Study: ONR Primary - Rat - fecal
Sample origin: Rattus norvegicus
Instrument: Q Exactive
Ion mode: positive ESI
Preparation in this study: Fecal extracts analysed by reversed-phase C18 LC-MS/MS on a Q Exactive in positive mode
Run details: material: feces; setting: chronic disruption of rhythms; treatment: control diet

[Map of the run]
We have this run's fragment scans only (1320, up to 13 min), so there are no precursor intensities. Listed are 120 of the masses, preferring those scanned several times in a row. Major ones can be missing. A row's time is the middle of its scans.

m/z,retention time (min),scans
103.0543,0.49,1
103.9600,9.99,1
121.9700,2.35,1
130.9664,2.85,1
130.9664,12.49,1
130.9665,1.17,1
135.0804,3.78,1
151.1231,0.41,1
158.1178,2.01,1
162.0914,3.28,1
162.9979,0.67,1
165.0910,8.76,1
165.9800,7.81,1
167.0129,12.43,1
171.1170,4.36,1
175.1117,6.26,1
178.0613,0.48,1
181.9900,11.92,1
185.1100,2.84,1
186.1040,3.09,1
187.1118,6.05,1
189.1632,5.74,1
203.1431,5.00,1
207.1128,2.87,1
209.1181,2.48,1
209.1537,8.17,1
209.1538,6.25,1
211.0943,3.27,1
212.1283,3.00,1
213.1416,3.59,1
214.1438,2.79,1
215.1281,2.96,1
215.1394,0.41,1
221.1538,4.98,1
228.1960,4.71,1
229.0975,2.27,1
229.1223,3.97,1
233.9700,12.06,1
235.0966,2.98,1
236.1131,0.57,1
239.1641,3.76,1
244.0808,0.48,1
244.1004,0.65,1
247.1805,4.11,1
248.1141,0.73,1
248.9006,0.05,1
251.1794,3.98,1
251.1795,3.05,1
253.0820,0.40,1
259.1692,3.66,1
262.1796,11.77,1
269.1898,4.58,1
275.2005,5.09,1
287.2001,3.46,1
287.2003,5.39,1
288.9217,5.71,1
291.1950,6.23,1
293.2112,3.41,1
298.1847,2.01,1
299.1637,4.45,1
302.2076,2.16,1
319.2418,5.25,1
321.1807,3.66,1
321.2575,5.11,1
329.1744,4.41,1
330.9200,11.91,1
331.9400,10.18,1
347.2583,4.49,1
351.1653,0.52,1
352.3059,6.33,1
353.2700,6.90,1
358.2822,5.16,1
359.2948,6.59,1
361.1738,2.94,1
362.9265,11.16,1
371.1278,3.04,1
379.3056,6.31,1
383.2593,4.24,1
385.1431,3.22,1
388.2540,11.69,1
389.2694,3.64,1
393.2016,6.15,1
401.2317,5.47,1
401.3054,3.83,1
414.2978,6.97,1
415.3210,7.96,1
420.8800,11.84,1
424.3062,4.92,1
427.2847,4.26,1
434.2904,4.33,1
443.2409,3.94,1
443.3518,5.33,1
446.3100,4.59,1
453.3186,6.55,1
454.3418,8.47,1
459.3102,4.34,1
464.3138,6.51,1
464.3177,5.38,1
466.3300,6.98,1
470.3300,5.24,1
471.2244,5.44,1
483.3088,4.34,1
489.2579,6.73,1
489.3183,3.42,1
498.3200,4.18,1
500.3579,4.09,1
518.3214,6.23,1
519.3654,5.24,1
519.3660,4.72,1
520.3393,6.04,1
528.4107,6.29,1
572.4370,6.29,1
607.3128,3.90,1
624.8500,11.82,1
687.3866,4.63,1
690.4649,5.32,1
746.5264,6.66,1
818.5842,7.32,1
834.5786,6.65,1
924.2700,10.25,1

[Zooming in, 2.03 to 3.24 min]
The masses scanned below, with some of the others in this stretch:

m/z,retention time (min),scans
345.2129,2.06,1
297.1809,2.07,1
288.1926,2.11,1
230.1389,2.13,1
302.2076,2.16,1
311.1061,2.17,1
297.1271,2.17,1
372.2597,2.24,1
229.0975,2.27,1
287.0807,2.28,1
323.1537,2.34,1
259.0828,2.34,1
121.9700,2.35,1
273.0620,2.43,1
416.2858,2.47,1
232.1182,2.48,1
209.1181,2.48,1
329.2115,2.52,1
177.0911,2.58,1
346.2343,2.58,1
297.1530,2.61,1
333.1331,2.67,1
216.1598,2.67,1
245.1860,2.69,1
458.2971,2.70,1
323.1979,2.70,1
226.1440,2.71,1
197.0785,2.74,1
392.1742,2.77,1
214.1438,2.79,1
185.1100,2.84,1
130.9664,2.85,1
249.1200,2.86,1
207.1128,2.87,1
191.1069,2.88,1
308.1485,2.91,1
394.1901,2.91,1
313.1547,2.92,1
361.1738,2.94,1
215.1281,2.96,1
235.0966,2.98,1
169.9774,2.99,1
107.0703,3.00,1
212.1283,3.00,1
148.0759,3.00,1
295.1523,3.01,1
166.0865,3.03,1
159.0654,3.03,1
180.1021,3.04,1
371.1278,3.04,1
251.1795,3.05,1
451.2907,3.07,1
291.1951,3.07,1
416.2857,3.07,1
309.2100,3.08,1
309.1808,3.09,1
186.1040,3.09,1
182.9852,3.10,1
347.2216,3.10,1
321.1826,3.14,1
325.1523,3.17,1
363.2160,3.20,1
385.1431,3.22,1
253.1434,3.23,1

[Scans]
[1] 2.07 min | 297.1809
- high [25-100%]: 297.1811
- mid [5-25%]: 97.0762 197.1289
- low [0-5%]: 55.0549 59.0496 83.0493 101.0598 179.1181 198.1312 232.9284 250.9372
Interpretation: Best ion formula, uncertain: C15H25N2O4+.
Assigned peaks:
- 297.1811: precursor
- 197.1289: C10H17N2O2+
- 179.1181: C10H15N2O+
- 101.0598: C5H9O2+
- 97.0762: C5H9N2+
- 83.0493: C5H7O+
- 55.0549: C4H7+

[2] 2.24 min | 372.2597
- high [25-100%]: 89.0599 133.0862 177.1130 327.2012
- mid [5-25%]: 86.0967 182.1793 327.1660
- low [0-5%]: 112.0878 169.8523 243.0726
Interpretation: Ion C16H38NO8+, likely [M+NH4]+ of C16H34O8; structure open. Likely class: Organooxygen compounds.
Candidates for C16H34O8 [M+NH4]+, with the chance of each:
- CCOCCOCCOCCOCCOCCOCCOCCO, p=20%
- not listed, p=80%
Assigned peaks:
- 327.2012: C14H31O8+ (loss of C2H7N)
- 177.1130: C8H17O4+
- 133.0862: C6H13O3+
- 89.0599: C4H9O2+

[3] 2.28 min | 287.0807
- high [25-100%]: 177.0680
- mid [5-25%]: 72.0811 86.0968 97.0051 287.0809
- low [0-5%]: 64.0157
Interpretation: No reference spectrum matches. Formula: undetermined. Fragments with one fitting formula: 86.0968 C5H12N+, 72.0811 C4H10N+.

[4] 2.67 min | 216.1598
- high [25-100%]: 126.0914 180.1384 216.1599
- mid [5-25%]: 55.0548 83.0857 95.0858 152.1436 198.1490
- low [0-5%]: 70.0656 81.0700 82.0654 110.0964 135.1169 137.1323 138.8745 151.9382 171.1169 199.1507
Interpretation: Ion formula C11H22NO3+; adduct and structure open.
Assigned peaks:
- 216.1599: precursor
- 198.1490: C11H20NO2+ (loss of H2O)
- 180.1384: C11H18NO+ (loss of 2 H2O)
- 152.1436: C10H18N+ (loss of CH2O2 + H2O)
- 137.1323: C10H17+ (loss of CH5NO3)
- 126.0914: C7H12NO+ (loss of C4H10O2)
- 110.0964: C7H12N+
- 95.0858: C7H11+
- 83.0857: C6H11+
- 82.0654: C5H8N+
- 81.0700: C6H9+
- 70.0656: C4H8N+
- 55.0548: C4H7+

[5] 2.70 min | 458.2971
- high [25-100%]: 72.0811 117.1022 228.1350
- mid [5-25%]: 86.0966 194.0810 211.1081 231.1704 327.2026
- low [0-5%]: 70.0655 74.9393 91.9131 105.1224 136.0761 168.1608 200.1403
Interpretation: Ion C21H40N5O6+, likely [M+H]+ of C21H39N5O6; structure open.
Candidates for C21H39N5O6 [M+H]+, with the chance of each:
- CC(C)CC(NC(=O)C(NC(=O)C(CCC(N)=O)NC(=O)C(N)C(C)C)C(C)C)C(=O)O (in silico), p=7%
- CCC(C)C(NC(=O)C(NC(=O)C(CCC(N)=O)NC(=O)C(N)C(C)C)C(C)C)C(=O)O (in silico), p=3%
- not listed, p=90%
Assigned peaks:
- 327.2026: C15H27N4O4+
- 231.1704: C11H23N2O3+
- 228.1350: C10H18N3O3+
- 211.1081: C10H15N2O3+
- 194.0810: C10H12NO3+
- 136.0761: C8H10NO+
- 117.1022: C5H13N2O+
- 86.0966: C5H12N+
- 72.0811: C4H10N+
- 70.0655: C4H8N+

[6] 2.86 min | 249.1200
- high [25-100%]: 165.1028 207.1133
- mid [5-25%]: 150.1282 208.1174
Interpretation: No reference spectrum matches. Formula: undetermined. Fragments with one fitting formula: 165.1028 C9H13N2O+, 150.1282 C10H16N+.

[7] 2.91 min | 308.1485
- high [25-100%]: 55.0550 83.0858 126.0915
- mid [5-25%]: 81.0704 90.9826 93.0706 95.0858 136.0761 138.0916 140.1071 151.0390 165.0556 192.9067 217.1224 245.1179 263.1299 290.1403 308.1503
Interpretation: Ion formula C16H22NO5+; adduct and structure open.
Assigned peaks:
- 308.1503: precursor
- 290.1403: C16H20NO4+ (loss of H2O)
- 245.1179: C15H17O3+ (loss of CH5NO2)
- 217.1224: C14H17O2+ (loss of C2H5NO3)
- 165.0556: C9H9O3+
- 151.0390: C8H7O3+
- 140.1071: C8H14NO+
- 138.0916: C8H12NO+
- 136.0761: C8H10NO+
- 126.0915: C7H12NO+
- 95.0858: C7H11+
- 93.0706: C7H9+
- 83.0858: C6H11+
- 81.0704: C6H9+
- 55.0550: C4H7+

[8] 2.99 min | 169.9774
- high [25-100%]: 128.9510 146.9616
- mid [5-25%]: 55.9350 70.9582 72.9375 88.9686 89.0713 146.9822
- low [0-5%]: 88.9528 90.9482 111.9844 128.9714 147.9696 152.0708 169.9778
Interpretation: Reads as inorganic or metal-containing ion.

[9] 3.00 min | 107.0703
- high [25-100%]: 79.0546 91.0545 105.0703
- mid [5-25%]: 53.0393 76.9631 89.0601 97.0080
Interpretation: Ion formula C4H11O3+; adduct and structure open.

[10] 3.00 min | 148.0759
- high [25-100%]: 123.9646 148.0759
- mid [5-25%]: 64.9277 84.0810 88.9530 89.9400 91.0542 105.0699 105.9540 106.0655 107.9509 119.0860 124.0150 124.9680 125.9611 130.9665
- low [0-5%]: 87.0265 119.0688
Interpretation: Ion formula C9H10NO+; adduct and structure open. Much of the strong signal is not assigned to this ion.

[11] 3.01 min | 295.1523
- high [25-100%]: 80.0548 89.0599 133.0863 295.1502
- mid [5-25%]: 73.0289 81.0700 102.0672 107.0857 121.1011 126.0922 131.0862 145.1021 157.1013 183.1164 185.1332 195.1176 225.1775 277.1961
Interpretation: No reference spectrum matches. Formula: undetermined. Fragments with one fitting formula: 157.1013 C12H13+, 145.1021 C11H13+, 133.0863 C6H13O3+, 131.0862 C10H11+, 126.0922 C7H12NO+, 121.1011 C9H13+, 107.0857 C8H11+, 89.0599 C4H9O2+, 81.0700 C6H9+, 73.0289 C3H5O2+. Commonly read as 133.0863 (polyethylene glycol unit), 89.0599 (polyethylene glycol unit), though other structures fit.

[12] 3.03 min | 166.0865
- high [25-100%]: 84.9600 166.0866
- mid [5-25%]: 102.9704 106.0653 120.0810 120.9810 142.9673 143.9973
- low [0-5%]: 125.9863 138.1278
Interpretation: Ion formula C9H12NO2+; adduct and structure open. Much of the strong signal is not assigned to this ion.

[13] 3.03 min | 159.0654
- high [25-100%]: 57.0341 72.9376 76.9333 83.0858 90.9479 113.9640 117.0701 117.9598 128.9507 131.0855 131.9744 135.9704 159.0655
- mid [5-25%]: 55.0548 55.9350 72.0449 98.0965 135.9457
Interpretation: Best ion formula, uncertain: C7H11O4+. This scan alone may not settle the call. Much of the strong signal is not assigned to this ion.

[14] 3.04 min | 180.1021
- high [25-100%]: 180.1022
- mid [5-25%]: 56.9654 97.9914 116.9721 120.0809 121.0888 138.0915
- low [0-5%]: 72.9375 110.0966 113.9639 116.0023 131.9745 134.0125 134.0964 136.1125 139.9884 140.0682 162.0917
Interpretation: Ion formula C10H14NO2+; adduct and structure open. This scan alone may not settle the call.
Assigned peaks:
- 180.1022: precursor
- 162.0917: C10H12NO+ (loss of H2O)
- 138.0915: C8H12NO+ (loss of C2H2O)
- 136.1125: C9H14N+ (loss of CO2)
- 134.0964: C9H12N+ (loss of CH2O2)
- 121.0888: C8H11N+•
- 120.0809: C8H10N+ (loss of C2H4O2)
- 110.0966: C7H12N+ (loss of C3H2O2)

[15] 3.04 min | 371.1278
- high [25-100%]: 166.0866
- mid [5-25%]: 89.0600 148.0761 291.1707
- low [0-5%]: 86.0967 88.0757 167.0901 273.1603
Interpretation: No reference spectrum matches. Tentative formulas, best first: C16H23N2O6S+, score 0.10. Losses from the precursor: SO3 to 291.1707. Fragments with one fitting formula: 89.0600 C4H9O2+.

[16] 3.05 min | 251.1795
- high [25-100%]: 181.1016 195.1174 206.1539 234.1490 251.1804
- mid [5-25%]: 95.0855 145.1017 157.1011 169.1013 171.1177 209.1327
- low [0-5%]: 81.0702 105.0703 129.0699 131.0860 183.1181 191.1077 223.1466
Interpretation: Best ion formula, uncertain: C19H23+.
Assigned peaks:
- 251.1804: precursor
- 209.1327: C16H17+ (loss of C3H6)
- 195.1174: C15H15+ (loss of C4H8)
- 183.1181: C14H15+ (loss of C5H8)
- 181.1016: C14H13+ (loss of C5H10)
- 171.1177: C13H15+ (loss of C6H8)
- 169.1013: C13H13+ (loss of C6H10)
- 157.1011: C12H13+ (loss of C7H10)
- 145.1017: C11H13+
- 131.0860: C10H11+
- 129.0699: C10H9+
- 105.0703: C8H9+
- 95.0855: C7H11+
- 81.0702: C6H9+

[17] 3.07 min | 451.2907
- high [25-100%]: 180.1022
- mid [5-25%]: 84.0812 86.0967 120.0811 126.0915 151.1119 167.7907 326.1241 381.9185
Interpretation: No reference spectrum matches. Tentative formulas, best first: C23H39N4O5+, score 0.08. Fragments with one fitting formula: 151.1119 C10H15O+, 126.0915 C7H12NO+, 120.0811 C8H10N+, 86.0967 C5H12N+, 84.0812 C5H10N+.

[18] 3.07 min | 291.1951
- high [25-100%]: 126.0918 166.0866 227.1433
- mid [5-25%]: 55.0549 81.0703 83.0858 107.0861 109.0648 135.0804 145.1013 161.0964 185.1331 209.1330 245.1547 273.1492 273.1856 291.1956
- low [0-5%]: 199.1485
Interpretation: Best ion formula, uncertain: C18H27O3+. This scan alone may not settle the call.

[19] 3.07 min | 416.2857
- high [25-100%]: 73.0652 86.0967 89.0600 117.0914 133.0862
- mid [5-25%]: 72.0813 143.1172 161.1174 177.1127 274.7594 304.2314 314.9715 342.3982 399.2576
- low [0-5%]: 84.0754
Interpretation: Ion formula C18H42NO9+; adduct and structure open. Likely class: Organooxygen compounds.
Assigned peaks:
- 177.1127: C8H17O4+
- 161.1174: C8H17O3+
- 133.0862: C6H13O3+
- 117.0914: C6H13O2+
- 89.0600: C4H9O2+
- 73.0652: C4H9O+

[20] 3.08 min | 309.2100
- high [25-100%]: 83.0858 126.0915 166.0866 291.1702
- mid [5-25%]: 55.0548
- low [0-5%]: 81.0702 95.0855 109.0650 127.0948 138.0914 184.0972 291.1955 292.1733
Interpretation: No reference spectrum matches. Formula: undetermined. Fragments with one fitting formula: 83.0858 C6H11+, 55.0548 C4H7+.

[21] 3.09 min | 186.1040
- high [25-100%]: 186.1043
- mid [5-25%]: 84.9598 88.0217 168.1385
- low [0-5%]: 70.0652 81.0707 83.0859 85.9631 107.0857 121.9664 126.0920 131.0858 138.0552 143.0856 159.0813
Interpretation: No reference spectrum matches. Formula: undetermined. Fragments with one fitting formula: 143.0856 C11H11+, 131.0858 C10H11+, 107.0857 C8H11+, 83.0859 C6H11+, 81.0707 C6H9+, 70.0652 C4H8N+.

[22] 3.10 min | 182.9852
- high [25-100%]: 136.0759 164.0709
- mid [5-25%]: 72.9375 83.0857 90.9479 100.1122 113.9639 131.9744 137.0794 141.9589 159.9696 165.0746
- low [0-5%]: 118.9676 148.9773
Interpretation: Reads as iron adduct ion (FeC5H7N2O2+). This scan alone may not settle the call.

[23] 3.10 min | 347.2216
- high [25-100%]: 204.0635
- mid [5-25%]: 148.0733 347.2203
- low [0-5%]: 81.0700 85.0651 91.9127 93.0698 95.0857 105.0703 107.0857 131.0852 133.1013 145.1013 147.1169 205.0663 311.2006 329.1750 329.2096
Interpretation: Ion formula C21H31O4+; adduct and structure open.

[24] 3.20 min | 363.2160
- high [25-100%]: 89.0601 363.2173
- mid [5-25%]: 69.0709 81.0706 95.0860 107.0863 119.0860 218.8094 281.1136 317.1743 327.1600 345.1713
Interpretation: Best ion formula, uncertain: C21H31O5+.
Assigned peaks:
- 363.2173: precursor
- 317.1743: C19H25O4+ (loss of C2H6O)
- 119.0860: C9H11+
- 107.0863: C8H11+
- 95.0860: C7H11+
- 81.0706: C6H9+
- 69.0709: C5H9+

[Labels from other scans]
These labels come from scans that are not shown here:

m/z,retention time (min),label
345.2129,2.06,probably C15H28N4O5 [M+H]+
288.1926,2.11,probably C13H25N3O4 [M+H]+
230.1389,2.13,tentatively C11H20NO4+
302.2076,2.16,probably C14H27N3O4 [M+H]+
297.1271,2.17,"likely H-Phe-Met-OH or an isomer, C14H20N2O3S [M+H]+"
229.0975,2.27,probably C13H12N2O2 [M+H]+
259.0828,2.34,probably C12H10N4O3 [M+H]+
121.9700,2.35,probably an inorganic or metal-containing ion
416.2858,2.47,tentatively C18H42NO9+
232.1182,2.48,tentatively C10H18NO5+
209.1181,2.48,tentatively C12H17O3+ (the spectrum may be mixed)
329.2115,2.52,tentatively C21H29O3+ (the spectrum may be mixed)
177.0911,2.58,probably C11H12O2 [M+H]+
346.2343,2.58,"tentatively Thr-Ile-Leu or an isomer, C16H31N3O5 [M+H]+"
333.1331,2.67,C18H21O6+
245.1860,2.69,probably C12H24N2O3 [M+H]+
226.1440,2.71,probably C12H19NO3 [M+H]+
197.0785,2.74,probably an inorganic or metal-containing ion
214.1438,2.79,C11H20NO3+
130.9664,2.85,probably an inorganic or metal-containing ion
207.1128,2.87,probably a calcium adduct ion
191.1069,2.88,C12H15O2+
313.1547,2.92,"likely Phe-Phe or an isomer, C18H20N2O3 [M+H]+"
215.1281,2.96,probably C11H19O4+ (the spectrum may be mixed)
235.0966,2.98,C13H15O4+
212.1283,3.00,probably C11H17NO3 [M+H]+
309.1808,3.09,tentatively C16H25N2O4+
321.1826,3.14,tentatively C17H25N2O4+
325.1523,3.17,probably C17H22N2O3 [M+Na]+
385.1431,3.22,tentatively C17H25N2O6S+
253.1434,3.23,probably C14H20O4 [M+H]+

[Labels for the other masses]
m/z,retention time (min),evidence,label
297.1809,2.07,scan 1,tentatively C15H25N2O4+
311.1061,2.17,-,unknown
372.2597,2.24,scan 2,probably C16H34O8 [M+NH4]+
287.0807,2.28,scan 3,unknown
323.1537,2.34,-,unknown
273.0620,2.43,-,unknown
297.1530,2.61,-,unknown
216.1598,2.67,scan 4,C11H22NO3+
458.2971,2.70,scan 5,probably C21H39N5O6 [M+H]+
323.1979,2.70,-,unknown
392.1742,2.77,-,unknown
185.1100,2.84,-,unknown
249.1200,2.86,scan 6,unknown
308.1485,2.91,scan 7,C16H22NO5+
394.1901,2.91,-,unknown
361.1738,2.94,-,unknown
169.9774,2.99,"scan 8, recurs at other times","probably an inorganic or metal-containing ion (perhaps background, or a peak's tail)"
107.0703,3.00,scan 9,probably C4H11O3+
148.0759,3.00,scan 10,probably C9H10NO+ (the spectrum may be mixed)
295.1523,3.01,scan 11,unknown
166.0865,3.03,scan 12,probably C9H12NO2+ (the spectrum may be mixed)
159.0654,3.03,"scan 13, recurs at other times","tentatively C7H11O4+ (the spectrum may be mixed) (perhaps background, or a peak's tail)"
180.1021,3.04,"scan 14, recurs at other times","probably C10H14NO2+ (perhaps background, or a peak's tail)"
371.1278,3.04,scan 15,unknown
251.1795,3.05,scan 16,tentatively C19H23+
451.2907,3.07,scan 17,unknown
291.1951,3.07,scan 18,tentatively C18H27O3+
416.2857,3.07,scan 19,C18H42NO9+
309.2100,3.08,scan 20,unknown
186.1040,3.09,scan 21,unknown
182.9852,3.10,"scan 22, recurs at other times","probably an iron adduct ion (perhaps background, or a peak's tail)"
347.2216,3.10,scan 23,probably C21H31O4+
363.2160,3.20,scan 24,tentatively C21H31O5+